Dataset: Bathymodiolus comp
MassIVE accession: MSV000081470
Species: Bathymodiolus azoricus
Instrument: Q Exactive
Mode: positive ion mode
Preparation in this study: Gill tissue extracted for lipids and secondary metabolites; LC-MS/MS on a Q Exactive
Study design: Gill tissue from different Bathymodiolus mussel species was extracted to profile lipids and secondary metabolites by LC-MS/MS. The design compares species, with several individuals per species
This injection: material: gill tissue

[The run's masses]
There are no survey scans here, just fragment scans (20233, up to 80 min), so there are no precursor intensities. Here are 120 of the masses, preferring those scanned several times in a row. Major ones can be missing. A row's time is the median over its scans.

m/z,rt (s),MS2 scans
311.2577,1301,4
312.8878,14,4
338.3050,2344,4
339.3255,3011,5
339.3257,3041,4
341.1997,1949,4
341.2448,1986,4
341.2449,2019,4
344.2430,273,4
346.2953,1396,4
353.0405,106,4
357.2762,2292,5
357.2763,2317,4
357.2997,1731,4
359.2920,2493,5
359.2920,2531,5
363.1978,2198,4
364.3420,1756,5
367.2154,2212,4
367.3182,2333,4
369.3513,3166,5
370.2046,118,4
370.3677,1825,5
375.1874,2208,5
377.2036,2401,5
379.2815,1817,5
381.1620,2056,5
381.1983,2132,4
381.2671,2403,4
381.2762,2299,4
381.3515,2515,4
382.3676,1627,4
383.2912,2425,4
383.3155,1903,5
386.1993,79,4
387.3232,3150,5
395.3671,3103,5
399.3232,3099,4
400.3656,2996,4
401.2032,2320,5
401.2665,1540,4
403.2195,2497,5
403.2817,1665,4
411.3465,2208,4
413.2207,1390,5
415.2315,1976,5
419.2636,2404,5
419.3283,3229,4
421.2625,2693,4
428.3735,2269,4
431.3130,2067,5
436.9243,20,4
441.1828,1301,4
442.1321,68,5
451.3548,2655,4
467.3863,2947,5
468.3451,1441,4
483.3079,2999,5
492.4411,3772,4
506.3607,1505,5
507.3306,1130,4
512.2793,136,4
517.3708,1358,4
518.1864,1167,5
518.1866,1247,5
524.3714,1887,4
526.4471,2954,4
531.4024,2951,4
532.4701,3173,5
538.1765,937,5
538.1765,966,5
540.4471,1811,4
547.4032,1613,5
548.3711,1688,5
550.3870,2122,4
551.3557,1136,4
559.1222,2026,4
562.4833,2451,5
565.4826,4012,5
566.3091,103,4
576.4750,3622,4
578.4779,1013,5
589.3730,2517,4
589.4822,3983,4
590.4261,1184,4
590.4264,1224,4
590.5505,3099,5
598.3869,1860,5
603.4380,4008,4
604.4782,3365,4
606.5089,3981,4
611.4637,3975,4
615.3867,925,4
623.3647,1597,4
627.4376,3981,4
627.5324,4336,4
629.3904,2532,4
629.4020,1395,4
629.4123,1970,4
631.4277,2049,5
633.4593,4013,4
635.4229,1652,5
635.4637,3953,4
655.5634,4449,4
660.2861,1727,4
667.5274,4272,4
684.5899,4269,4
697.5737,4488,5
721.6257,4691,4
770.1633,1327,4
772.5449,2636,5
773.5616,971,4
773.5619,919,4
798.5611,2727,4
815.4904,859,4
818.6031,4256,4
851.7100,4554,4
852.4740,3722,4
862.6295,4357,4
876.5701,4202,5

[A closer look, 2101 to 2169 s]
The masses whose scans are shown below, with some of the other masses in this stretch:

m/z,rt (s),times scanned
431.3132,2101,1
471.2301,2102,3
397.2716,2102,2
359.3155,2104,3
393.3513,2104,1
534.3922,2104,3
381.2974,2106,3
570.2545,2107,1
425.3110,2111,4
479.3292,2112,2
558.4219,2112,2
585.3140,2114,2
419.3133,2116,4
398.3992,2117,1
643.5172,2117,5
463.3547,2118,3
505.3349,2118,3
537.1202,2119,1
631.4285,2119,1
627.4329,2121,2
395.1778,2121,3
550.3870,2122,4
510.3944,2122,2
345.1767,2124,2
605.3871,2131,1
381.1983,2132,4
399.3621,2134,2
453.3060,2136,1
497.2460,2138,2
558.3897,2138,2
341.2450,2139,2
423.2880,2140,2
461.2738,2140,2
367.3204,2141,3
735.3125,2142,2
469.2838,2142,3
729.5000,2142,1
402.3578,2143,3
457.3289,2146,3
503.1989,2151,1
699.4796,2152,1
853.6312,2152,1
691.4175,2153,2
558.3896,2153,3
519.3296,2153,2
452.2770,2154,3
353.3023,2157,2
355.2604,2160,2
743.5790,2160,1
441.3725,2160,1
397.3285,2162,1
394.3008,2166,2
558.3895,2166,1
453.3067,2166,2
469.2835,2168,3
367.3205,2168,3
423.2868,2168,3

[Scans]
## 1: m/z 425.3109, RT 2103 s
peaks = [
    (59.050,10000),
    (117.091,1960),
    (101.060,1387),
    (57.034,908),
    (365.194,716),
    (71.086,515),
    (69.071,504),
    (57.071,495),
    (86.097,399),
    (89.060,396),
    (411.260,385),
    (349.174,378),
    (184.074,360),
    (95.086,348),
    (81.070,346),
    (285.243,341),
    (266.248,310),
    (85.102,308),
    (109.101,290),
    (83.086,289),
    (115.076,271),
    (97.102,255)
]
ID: [M+H]+ of C21H44O8; best candidate, uncertain: PPG (7), CC(O)COC(C)COC(C)COC(C)COC(C)COC(C)COC(C)CO. Confidence 0.69. Class: Organooxygen compounds.
Peak formulas, by exact mass: 57.034 C3H5O+; 57.071 C4H9+; 59.050 C3H7O+; 69.071 C5H9+; 71.086 C5H11+; 101.060 C5H9O2+; 117.091 C6H13O2+
Structure candidates for C21H44O8 [M+H]+, most likely first: PPG (7), CC(O)COC(C)COC(C)COC(C)COC(C)COC(C)COC(C)CO: 0.69; other: 0.31

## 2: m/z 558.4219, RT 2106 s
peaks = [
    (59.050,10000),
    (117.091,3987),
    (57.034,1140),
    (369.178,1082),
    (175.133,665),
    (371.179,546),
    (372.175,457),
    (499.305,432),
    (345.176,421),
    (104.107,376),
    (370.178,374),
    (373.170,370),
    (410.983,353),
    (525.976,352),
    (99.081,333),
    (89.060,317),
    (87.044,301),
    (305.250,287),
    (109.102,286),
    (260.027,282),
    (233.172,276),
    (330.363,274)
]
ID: [M+NH4]+ of C27H56O10; best candidate, uncertain: PPG (9), CC(O)COC(C)COC(C)COC(C)COC(C)COC(C)COC(C)COC(C)COC(C)CO. Confidence 0.56.
Peak formulas, by exact mass: 57.034 C3H5O+; 59.050 C3H7O+; 117.091 C6H13O2+; 175.133 C9H19O3+; 345.176 C13H29O10+
Structure candidates for C27H56O10 [M+NH4]+, most likely first: PPG (9), CC(O)COC(C)COC(C)COC(C)COC(C)COC(C)COC(C)COC(C)COC(C)CO: 0.56; other: 0.44

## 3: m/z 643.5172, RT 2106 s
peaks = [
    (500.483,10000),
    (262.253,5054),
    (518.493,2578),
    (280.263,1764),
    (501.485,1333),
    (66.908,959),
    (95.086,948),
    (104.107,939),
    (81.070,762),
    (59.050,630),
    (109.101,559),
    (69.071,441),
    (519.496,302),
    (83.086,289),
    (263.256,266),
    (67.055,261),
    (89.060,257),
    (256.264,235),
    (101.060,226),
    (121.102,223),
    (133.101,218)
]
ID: [M+H]+ of C36H71N2O5P; a weak lead is CCCCCCCCCC=CCCC=CC(O)C(COP(=O)(O)CCN)NC(=O)CCCCCCCCCCCCCCC or something close to it. Confidence 0.52. Class: Sphingolipids.
Peak formulas, by exact mass: 59.050 C3H7O+; 69.071 C5H9+; 81.070 C6H9+; 95.086 C7H11+; 104.107 C5H14NO+; 109.101 C8H13+; 262.253 C18H32N+; 500.483 C34H62NO+
Structure candidates for C36H71N2O5P [M+H]+, most likely first: CCCCCCCCCC=CCCC=CC(O)C(COP(=O)(O)CCN)NC(=O)CCCCCCCCCCCCCCC: 0.38; other: 0.62

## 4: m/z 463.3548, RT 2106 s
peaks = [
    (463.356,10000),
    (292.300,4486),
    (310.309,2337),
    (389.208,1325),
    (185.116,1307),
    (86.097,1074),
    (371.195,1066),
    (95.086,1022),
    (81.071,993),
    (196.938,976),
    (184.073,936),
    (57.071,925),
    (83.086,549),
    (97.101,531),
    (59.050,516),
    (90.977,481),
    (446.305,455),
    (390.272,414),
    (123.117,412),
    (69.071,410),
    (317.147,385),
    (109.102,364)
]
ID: Small ions: 123.117 C9H15+, 109.102 C8H13+, 97.101 C7H13+, 95.086 C7H11+, 86.097 C5H12N+, 83.086 C6H11+, 81.071 C6H9+, 69.071 C5H9+, 57.071 C4H9+. No confident formula. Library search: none.

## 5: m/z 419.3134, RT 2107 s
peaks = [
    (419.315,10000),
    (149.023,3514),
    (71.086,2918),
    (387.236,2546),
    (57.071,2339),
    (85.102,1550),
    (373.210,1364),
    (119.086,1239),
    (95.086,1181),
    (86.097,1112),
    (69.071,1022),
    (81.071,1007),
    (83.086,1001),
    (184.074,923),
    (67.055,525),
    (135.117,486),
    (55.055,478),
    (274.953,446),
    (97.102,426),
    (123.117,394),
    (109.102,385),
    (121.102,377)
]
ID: Small ions: 123.117 C9H15+, 121.102 C9H13+, 119.086 C9H11+, 109.102 C8H13+, 97.102 C7H13+, 95.086 C7H11+, 86.097 C5H12N+, 85.102 C6H13+, 83.086 C6H11+, 81.071 C6H9+, 69.071 C5H9+, 67.055 C5H7+. No confident formula. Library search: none.

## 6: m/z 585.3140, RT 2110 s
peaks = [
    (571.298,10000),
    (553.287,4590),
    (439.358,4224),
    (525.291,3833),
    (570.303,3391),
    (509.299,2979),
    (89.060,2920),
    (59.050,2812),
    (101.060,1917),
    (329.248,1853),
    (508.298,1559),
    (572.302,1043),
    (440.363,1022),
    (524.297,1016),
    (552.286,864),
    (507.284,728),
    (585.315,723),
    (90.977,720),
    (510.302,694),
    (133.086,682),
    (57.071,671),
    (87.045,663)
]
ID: Small ions: 133.086 C6H13O3+, 101.060 C5H9O2+, 89.060 C4H9O2+, 87.045 C4H7O2+. Possible markers: 89.060 (polyethylene glycol unit). No confident formula. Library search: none.

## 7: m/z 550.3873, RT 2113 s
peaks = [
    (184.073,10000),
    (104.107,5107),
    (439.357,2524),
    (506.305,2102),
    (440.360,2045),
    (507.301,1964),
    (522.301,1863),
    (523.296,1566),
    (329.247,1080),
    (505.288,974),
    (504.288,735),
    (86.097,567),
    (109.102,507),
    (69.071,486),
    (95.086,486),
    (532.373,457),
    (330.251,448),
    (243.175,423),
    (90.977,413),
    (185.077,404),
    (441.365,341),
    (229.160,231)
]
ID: Fragments are those of a lysophosphatidylcholine. Mass fits LPC 20:1, C28H56NO7P, as [M+H]+. Double-bond position and branching are not determined.
Peak formulas, by exact mass: 69.071 C5H9+; 86.097 C5H12N+; 95.086 C7H11+; 104.107 C5H14NO+; 109.102 C8H13+; 184.073 C5H15NO4P+; 243.175 C17H23O+; 439.357 C23H52O5P+ (loss of C5H5NO2)

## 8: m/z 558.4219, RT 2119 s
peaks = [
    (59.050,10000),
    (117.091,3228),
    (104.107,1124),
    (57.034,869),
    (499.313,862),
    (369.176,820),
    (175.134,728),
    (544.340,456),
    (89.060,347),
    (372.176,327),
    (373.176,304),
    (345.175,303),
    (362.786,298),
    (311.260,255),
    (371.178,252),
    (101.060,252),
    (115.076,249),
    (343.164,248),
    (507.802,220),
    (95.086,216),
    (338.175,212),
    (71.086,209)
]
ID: [M+NH4]+ of C27H56O10; best candidate, uncertain: PPG (9), CC(O)COC(C)COC(C)COC(C)COC(C)COC(C)COC(C)COC(C)COC(C)CO. Confidence 0.56.
Peak formulas, by exact mass: 57.034 C3H5O+; 59.050 C3H7O+; 117.091 C6H13O2+; 175.134 C9H19O3+
Structure candidates for C27H56O10 [M+NH4]+, most likely first: PPG (9), CC(O)COC(C)COC(C)COC(C)COC(C)COC(C)COC(C)COC(C)COC(C)CO: 0.56; other: 0.44

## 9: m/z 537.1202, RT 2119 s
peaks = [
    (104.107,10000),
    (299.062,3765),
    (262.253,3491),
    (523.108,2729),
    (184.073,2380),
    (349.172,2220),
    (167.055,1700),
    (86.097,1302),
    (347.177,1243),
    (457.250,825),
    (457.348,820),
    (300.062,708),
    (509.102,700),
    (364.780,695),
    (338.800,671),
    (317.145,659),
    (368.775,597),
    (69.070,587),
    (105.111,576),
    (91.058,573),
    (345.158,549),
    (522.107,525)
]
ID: Small ions: 104.107 C5H14NO+, 86.097 C5H12N+, 69.070 C5H9+. Possible markers: 104.107 (choline). No confident formula. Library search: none.

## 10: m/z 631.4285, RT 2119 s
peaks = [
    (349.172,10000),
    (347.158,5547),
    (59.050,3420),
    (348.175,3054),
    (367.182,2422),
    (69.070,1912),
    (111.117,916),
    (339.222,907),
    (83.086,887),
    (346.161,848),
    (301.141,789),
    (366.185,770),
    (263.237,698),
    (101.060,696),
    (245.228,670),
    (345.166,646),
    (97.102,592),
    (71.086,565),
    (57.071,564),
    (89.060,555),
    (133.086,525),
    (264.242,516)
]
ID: Small ions: 133.086 C6H13O3+, 111.117 C8H15+, 101.060 C5H9O2+, 97.102 C7H13+, 89.060 C4H9O2+, 83.086 C6H11+, 71.086 C5H11+, 69.070 C5H9+. No confident formula. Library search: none.

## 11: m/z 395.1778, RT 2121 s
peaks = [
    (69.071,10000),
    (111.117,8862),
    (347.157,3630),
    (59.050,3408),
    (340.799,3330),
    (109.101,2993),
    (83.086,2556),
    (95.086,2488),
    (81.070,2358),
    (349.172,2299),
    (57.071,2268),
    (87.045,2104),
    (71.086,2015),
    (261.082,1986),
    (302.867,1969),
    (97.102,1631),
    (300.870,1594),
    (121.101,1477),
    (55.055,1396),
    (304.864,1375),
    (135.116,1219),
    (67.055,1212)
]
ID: Small ions: 121.101 C9H13+, 111.117 C8H15+, 109.101 C8H13+, 97.102 C7H13+, 95.086 C7H11+, 87.045 C4H7O2+, 83.086 C6H11+, 81.070 C6H9+, 71.086 C5H11+, 69.071 C5H9+, 67.055 C5H7+, 59.050 C3H7O+, 55.055 C4H7+. Ranked ion formulas (unconfirmed): C14H27N4O9+, score 0.11. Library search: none.

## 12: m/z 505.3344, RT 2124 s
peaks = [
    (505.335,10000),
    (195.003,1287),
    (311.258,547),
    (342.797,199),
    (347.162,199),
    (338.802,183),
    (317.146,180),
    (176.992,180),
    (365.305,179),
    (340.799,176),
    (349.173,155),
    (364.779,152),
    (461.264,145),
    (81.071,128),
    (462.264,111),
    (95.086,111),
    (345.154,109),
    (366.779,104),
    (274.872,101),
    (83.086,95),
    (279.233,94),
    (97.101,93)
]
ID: The ion is C24H50NaO9+. This ion alone may not settle the call.

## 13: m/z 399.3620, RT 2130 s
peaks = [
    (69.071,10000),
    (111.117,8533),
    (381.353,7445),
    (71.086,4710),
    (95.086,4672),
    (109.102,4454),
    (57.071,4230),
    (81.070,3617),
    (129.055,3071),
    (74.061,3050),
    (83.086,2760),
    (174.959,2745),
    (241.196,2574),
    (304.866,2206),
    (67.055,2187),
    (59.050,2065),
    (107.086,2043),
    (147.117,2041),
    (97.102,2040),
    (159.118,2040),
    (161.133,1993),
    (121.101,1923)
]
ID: Ion C28H47O+, likely [M+H]+ of C28H46O; structure open. Confidence 0.73.
Peak formulas, by exact mass: 57.071 C4H9+; 59.050 C3H7O+; 67.055 C5H7+; 69.071 C5H9+; 71.086 C5H11+; 81.070 C6H9+; 83.086 C6H11+; 95.086 C7H11+; 97.102 C7H13+; 107.086 C8H11+; 109.102 C8H13+; 111.117 C8H15+; 121.101 C9H13+; 147.117 C11H15+; 159.118 C12H15+; 161.133 C12H17+; 241.196 C18H25+ (loss of C10H22O); 381.353 C28H45+ (loss of H2O)
Structure candidates for C28H46O [M+H]+, most likely first: CC(C)CC=CC(C)C1CCC2C3=CCC4C(C)C(O)CCC4(C)C3CCC21C: 0.09; 27-Nor-4alpha-methyl-5alpha-ergosta-8(14),22-dien-3beta-ol, CCC(C)C=CC(C)C1CCC2=C3CCC4C(C)C(O)CCC4(C)C3CCC21C: 0.05; episterol, C=C(CCC(C)C1CCC2C3=CCC4CC(O)CCC4(C)C3CCC21C)C(C)C: 0.03; other: 0.83

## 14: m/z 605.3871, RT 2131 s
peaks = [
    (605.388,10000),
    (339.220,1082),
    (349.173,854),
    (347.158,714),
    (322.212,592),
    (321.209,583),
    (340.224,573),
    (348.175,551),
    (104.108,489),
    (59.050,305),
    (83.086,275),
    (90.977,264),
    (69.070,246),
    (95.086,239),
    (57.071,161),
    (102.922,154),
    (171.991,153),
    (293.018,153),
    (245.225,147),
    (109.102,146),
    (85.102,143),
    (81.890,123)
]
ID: Small ions: 109.102 C8H13+, 104.108 C5H14NO+, 95.086 C7H11+, 85.102 C6H13+, 83.086 C6H11+, 69.070 C5H9+, 59.050 C3H7O+, 57.071 C4H9+. Possible markers: 104.108 (choline). No confident formula. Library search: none.

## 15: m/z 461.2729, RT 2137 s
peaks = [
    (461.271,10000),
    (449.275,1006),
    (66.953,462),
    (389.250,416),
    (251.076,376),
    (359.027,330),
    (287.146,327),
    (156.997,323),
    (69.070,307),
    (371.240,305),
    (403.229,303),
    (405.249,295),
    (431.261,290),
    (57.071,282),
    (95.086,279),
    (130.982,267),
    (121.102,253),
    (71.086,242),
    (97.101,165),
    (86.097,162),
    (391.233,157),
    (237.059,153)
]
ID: Small ions: 121.102 C9H13+, 97.101 C7H13+, 95.086 C7H11+, 86.097 C5H12N+, 71.086 C5H11+, 69.070 C5H9+, 57.071 C4H9+. No confident formula. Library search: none.

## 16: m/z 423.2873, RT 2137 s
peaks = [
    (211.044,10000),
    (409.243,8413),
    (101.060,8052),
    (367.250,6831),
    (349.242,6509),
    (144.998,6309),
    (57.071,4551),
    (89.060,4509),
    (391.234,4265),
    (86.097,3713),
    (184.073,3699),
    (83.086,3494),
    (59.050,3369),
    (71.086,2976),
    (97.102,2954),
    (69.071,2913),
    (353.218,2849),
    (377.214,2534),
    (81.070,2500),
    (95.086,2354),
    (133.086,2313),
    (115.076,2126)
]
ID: Small ions: 133.086 C6H13O3+, 115.076 C6H11O2+, 101.060 C5H9O2+, 97.102 C7H13+, 95.086 C7H11+, 89.060 C4H9O2+, 86.097 C5H12N+, 83.086 C6H11+, 81.070 C6H9+, 71.086 C5H11+, 69.071 C5H9+, 59.050 C3H7O+. Possible markers: 133.086 (polyethylene glycol unit), 89.060 (polyethylene glycol unit). No confident formula. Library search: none.

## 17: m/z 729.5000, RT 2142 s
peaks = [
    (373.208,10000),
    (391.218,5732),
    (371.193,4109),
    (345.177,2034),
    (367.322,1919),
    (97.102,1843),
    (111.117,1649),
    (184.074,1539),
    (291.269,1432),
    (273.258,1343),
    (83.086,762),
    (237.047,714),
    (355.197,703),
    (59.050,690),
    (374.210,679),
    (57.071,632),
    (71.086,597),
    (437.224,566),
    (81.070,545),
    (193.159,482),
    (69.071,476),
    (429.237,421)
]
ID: Small ions: 111.117 C8H15+, 97.102 C7H13+, 83.086 C6H11+, 81.070 C6H9+, 71.086 C5H11+, 57.071 C4H9+. No confident formula. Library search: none.

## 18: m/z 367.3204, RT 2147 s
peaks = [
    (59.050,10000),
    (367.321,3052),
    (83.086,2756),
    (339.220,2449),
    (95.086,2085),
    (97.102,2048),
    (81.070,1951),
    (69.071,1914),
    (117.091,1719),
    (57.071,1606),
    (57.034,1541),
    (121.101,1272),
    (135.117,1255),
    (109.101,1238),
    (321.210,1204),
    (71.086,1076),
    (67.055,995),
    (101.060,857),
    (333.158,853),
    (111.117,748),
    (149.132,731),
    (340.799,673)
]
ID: The ion is C23H43O3+. Confidence 1.00. Class: Glycerolipids.
Peak formulas, by exact mass: 57.034 C3H5O+; 57.071 C4H9+; 59.050 C3H7O+; 67.055 C5H7+; 69.071 C5H9+; 71.086 C5H11+; 81.070 C6H9+; 83.086 C6H11+; 95.086 C7H11+; 97.102 C7H13+; 101.060 C5H9O2+; 109.101 C8H13+; 111.117 C8H15+; 117.091 C6H13O2+; 121.101 C9H13+; 135.117 C10H15+; 149.132 C11H17+; 367.321 C23H43O3+ (precursor)

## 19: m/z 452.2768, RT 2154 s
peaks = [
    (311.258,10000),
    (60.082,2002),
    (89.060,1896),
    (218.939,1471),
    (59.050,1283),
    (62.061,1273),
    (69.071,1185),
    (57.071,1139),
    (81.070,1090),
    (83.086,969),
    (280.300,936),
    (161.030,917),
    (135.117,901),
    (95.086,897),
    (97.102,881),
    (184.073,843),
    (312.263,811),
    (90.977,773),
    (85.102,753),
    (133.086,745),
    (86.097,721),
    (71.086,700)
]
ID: The ion is C21H43NO7P+. Confidence 0.99.
Peak formulas, by exact mass: 57.071 C4H9+; 59.050 C3H7O+; 60.082 C3H10N+; 62.061 C2H8NO+; 69.071 C5H9+; 71.086 C5H11+; 81.070 C6H9+; 83.086 C6H11+; 85.102 C6H13+; 86.097 C5H12N+; 89.060 C4H9O2+; 95.086 C7H11+; 97.102 C7H13+; 133.086 C6H13O3+; 135.117 C10H15+; 184.073 C5H15NO4P+; 280.300 C19H38N+ (loss of C2H5O7P); 311.258 C19H35O3+ (loss of C2H8NO4P)

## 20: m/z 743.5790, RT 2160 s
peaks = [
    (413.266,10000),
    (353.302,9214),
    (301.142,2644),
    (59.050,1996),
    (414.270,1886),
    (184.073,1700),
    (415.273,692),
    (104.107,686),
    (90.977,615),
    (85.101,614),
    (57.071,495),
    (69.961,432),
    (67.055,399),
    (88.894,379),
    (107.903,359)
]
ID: Small ions: 104.107 C5H14NO+, 85.101 C6H13+, 59.050 C3H7O+. No confident formula. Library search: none.

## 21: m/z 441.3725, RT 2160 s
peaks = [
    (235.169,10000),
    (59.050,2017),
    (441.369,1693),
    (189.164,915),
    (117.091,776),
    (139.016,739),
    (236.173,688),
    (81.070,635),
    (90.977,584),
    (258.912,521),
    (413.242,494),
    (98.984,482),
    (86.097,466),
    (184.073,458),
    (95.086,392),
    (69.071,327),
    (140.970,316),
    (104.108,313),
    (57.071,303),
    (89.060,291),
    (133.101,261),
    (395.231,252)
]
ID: Ion C30H49O2+, likely [M+H]+ of C30H48O2; structure open. Confidence 0.89.
Peak formulas, by exact mass: 59.050 C3H7O+; 81.070 C6H9+; 117.091 C6H13O2+; 189.164 C14H21+; 235.169 C15H23O2+
Structure candidates for C30H48O2 [M+H]+, most likely first: 11-oxo-beta-amyrin, CC1(C)CCC2(C)CCC3(C)C(=CC(=O)C4C5(C)CCC(O)C(C)(C)C5CCC43C)C2C1: 0.11; 11-oxo-alpha-amyrin, CC1CCC2(C)CCC3(C)C(=CC(=O)C4C5(C)CCC(O)C(C)(C)C5CCC43C)C2C1C: 0.09; other: 0.80

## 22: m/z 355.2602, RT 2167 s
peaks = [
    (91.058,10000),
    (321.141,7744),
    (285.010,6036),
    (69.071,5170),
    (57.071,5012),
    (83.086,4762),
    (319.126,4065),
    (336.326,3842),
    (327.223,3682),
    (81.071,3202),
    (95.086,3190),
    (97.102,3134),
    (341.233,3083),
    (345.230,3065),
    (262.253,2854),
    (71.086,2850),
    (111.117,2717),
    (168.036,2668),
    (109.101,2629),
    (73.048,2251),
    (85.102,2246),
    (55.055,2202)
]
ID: Small ions: 111.117 C8H15+, 109.101 C8H13+, 97.102 C7H13+, 95.086 C7H11+, 85.102 C6H13+, 83.086 C6H11+, 81.071 C6H9+, 71.086 C5H11+, 69.071 C5H9+. No confident formula. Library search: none.

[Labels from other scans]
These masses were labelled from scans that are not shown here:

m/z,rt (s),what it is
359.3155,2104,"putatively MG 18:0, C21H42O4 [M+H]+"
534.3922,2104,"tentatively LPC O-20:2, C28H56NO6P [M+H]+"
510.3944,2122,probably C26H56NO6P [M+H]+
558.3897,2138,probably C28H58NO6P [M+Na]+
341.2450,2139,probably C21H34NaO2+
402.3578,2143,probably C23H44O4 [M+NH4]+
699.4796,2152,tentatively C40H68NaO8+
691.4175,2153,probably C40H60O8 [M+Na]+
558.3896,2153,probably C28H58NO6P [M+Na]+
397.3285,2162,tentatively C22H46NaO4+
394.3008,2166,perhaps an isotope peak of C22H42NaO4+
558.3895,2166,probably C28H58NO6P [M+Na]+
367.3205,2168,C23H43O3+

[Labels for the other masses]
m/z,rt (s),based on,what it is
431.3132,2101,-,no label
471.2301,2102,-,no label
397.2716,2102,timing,probably [M+K]+ of the molecule that gives 359.3155 (putatively MG 18:0)
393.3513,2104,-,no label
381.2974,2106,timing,probably [M+Na]+ of the molecule that gives 359.3155 (putatively MG 18:0)
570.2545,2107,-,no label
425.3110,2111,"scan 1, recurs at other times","tentatively PPG (7), C21H44O8 [M+H]+, usually a lab contaminant (perhaps background, or a peak's tail)"
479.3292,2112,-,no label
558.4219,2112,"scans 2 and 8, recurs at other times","tentatively PPG (9), C27H56O10 [M+NH4]+, usually a lab contaminant (perhaps background, or a peak's tail)"
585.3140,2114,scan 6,no label
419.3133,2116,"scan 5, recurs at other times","no label (perhaps background, or a peak's tail)"
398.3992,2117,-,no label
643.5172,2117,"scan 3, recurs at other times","tentatively CCCCCCCCCC=CCCC=CC(O)C(COP(=O)(O)CCN)NC(=O)CCCCCCCCCCCCCCC or an isomer, C36H71N2O5P [M+H]+ (perhaps background, or a peak's tail)"
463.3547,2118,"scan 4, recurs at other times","no label (perhaps background, or a peak's tail)"
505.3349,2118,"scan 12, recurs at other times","probably C24H50NaO9+ (perhaps background, or a peak's tail)"
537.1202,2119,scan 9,no label
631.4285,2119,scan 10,no label
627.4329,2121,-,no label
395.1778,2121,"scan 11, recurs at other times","no label (perhaps background, or a peak's tail)"
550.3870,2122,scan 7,"LPC 20:1, C28H56NO7P [M+H]+"
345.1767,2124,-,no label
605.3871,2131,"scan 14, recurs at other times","no label (perhaps background, or a peak's tail)"
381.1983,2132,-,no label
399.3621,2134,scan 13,probably C28H46O [M+H]+
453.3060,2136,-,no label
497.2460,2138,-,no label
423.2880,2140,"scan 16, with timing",probably [M+K]+ of the molecule that gives 402.3578 (C23H44O4)
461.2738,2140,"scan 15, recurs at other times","no label (perhaps background, or a peak's tail)"
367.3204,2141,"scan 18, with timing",probably [M+H-H2O]+ of the molecule that gives 402.3578 (C23H44O4)
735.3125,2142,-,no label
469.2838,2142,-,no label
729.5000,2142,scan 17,no label
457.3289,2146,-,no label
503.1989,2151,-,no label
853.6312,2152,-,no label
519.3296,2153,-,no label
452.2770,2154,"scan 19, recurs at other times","C21H43NO7P+ (perhaps background, or a peak's tail)"
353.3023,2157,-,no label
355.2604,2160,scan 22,no label
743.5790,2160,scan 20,no label
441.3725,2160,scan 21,probably C30H48O2 [M+H]+
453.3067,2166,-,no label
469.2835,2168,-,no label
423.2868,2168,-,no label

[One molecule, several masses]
- At 2104 s, 3 masses probably come from one molecule, putatively MG 18:0 (C21H42O4): 359.3155 [M+H]+, 381.2974 [M+Na]+ and 397.2716 [M+K]+.
- At 2143 s, 3 masses probably come from one molecule, C23H44O4: 402.3578 [M+NH4]+, 423.2880 [M+K]+ and 367.3204 [M+H-H2O]+.